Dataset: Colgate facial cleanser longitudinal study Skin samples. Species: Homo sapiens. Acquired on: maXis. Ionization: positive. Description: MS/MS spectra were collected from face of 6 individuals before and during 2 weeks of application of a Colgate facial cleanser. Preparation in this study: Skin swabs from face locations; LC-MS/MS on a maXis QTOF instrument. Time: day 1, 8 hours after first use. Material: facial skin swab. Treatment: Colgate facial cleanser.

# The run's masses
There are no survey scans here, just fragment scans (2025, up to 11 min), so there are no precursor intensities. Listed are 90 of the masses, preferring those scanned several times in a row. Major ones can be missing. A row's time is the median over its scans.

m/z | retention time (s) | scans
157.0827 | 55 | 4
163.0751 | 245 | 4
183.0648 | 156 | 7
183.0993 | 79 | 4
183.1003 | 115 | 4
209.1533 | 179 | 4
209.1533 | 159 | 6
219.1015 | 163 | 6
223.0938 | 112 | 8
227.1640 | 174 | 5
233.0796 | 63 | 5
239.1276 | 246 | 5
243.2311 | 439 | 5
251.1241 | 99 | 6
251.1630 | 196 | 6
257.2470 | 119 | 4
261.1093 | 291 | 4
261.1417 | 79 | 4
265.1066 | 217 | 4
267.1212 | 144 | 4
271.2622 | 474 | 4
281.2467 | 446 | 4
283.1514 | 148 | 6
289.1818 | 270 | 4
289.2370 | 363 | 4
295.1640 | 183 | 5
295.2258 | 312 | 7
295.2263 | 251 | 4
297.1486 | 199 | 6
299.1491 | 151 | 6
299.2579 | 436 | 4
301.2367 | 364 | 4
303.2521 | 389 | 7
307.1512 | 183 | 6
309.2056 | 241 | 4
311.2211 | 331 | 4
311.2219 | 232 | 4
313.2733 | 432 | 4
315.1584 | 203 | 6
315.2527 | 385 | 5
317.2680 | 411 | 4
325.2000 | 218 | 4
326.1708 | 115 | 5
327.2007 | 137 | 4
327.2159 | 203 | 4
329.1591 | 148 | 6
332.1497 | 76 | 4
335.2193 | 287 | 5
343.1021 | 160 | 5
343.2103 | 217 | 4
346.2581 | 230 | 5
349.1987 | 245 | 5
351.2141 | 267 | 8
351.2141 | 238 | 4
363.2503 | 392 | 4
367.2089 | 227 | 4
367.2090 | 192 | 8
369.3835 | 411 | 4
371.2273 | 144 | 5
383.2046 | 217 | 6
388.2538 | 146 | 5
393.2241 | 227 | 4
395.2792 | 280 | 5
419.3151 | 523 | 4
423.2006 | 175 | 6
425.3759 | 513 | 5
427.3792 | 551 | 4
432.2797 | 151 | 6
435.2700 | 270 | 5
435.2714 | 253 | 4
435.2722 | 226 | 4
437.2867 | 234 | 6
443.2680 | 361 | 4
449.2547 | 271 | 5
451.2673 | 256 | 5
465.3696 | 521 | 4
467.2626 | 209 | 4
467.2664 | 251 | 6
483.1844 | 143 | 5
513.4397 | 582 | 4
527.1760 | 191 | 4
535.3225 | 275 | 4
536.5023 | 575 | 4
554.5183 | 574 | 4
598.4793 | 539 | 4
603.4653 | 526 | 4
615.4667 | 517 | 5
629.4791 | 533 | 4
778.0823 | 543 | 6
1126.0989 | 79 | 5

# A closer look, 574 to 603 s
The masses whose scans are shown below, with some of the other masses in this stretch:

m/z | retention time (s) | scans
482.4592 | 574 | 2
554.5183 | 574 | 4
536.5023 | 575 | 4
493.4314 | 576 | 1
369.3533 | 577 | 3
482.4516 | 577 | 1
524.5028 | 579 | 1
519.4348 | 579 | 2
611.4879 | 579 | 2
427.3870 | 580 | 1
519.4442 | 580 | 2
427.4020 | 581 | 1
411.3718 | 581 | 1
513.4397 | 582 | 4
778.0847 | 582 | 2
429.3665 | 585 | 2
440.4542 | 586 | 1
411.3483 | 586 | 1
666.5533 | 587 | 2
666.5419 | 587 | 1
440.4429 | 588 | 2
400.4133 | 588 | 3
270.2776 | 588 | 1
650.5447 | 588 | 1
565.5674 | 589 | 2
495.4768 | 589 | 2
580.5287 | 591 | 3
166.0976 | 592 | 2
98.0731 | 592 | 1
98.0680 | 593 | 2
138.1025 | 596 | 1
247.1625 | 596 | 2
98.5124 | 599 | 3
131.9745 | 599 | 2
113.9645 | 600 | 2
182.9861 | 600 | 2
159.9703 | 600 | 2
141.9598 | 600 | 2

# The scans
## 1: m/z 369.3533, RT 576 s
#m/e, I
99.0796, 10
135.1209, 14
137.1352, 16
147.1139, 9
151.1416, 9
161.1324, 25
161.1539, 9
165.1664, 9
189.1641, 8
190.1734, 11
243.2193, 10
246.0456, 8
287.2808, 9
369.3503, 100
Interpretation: Composition C27H45+; not identified further. A better scan would help confirm this.

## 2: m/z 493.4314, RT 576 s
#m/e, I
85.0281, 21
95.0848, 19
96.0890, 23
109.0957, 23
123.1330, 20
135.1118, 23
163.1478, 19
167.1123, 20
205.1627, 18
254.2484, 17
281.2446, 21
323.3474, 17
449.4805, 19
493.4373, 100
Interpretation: Low-mass fragments fit 163.1478 C12H19+, 135.1118 C5H15N2O2+, 85.0281 C4H5O2+.

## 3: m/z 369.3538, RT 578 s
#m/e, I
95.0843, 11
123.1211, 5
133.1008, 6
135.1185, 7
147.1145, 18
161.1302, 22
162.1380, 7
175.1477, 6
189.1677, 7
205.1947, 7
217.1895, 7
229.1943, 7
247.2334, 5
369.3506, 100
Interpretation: Composition C27H45+; not identified further. A better scan would help confirm this.

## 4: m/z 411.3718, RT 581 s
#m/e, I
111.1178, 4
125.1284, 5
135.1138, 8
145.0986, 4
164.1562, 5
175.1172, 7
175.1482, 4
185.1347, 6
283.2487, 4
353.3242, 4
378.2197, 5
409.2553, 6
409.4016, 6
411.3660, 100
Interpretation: Low-mass fragments fit 111.1178 C8H15+.

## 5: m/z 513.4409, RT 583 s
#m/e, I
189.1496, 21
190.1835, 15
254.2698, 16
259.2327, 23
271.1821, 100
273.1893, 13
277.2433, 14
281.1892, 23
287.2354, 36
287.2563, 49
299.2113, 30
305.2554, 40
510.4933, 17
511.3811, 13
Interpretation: Not annotated.

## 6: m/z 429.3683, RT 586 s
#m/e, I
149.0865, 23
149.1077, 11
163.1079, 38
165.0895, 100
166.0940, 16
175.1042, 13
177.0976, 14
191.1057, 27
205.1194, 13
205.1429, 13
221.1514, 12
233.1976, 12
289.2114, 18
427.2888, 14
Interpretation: Formula candidates: C24H49N2O4+, score 0.22.

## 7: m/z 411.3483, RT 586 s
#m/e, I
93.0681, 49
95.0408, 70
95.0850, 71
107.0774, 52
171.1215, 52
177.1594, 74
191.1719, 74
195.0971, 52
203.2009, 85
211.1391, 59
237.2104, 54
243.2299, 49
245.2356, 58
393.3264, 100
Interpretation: Not annotated.

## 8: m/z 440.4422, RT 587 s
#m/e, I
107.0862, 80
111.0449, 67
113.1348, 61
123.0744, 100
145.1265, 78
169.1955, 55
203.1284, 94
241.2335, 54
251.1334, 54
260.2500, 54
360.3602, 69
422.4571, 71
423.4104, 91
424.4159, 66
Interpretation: Ion formula probably C28H58NO2+. A better scan would help confirm this.

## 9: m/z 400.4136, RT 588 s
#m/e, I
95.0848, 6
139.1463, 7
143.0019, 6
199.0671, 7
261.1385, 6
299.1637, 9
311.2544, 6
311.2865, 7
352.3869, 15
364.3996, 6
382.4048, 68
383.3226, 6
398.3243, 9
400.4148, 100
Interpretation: Ion formula probably C25H54NO2+. Estimated probability 0.77.
Peaks:
  95.0848 C7H11+
  382.4048 C25H52NO+
  400.4148 C25H54NO2+ (precursor)

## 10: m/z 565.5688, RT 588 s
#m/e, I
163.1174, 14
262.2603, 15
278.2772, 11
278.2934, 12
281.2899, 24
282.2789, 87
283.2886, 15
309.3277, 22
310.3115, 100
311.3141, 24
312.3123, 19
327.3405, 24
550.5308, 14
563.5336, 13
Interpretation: Formula candidates: C36H73N2O2+, score 0.10.

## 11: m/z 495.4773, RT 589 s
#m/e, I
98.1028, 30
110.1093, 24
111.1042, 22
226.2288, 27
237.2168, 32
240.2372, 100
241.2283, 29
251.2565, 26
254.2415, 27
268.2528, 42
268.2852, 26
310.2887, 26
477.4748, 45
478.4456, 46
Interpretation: Ion formula probably C32H63O3+. A better scan would help confirm this. Some main peaks are unassigned, so the spectrum may be mixed.

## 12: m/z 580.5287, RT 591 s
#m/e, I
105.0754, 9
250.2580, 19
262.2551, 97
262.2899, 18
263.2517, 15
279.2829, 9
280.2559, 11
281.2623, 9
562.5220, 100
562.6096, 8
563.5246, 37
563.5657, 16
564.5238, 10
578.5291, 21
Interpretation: Probably Cer 36:2;O3, C36H69NO4, as [M+H]+.

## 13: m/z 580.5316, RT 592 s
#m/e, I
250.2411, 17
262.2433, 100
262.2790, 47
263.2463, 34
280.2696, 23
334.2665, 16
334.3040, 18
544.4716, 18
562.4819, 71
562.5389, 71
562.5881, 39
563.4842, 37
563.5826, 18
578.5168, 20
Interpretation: Ion formula probably C36H70NO4+. A better scan would help confirm this. Some main peaks are unassigned, so the spectrum may be mixed.

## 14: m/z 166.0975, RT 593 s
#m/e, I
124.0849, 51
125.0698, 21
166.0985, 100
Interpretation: Ion formula probably C8H12N3O+. A better scan would help confirm this.

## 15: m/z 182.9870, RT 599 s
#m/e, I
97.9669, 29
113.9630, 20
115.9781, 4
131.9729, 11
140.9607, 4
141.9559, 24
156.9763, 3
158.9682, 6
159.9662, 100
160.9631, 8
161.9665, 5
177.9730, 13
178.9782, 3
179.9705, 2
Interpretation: Reads as inorganic or metal-containing ion. Estimated probability 0.80.

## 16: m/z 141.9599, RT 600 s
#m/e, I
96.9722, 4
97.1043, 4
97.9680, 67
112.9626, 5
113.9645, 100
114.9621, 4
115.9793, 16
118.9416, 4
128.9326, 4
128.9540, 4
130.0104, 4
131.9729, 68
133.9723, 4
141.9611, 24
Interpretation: Reads as inorganic or metal-containing ion. Estimated probability 0.80.

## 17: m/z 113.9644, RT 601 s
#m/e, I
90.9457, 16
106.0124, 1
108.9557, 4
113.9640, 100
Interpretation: Likely iron adduct ion: FeC2H4NO+. A better scan would help confirm this. Estimated probability 0.94.

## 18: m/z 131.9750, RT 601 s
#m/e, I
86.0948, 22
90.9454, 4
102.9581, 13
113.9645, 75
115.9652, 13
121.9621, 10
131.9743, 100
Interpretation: Likely iron adduct ion: FeC2H6NO2+. A better scan would help confirm this. Estimated probability 0.90.

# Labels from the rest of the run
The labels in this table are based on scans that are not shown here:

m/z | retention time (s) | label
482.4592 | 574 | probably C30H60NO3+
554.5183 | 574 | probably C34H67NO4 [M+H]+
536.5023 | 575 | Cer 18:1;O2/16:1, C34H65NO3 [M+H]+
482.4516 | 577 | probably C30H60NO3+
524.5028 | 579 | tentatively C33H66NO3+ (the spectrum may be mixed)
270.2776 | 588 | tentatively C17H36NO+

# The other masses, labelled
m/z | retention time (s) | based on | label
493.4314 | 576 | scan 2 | unlabelled
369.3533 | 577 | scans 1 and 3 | probably C27H45+
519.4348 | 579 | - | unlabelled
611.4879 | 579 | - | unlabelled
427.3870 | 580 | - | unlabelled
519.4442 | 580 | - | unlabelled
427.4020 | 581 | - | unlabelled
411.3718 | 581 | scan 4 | unlabelled
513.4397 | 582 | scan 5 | unlabelled
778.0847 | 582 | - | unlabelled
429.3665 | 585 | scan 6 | unlabelled
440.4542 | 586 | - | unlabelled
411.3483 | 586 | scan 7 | unlabelled
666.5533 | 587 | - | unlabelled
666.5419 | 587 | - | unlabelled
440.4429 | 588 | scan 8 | tentatively C28H58NO2+
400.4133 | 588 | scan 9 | tentatively C25H54NO2+
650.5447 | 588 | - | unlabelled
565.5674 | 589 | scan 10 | unlabelled
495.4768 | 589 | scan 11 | tentatively C32H63O3+ (the spectrum may be mixed)
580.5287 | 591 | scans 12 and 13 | likely Cer 36:2;O3, C36H69NO4 [M+H]+
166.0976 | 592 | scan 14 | tentatively C8H12N3O+
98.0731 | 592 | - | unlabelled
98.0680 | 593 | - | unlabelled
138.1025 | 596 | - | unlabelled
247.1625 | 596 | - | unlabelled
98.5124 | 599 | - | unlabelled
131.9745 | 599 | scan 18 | probably an iron adduct ion
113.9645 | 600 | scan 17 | probably an iron adduct ion
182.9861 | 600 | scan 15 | probably an inorganic or metal-containing ion
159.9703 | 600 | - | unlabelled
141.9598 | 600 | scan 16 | probably an inorganic or metal-containing ion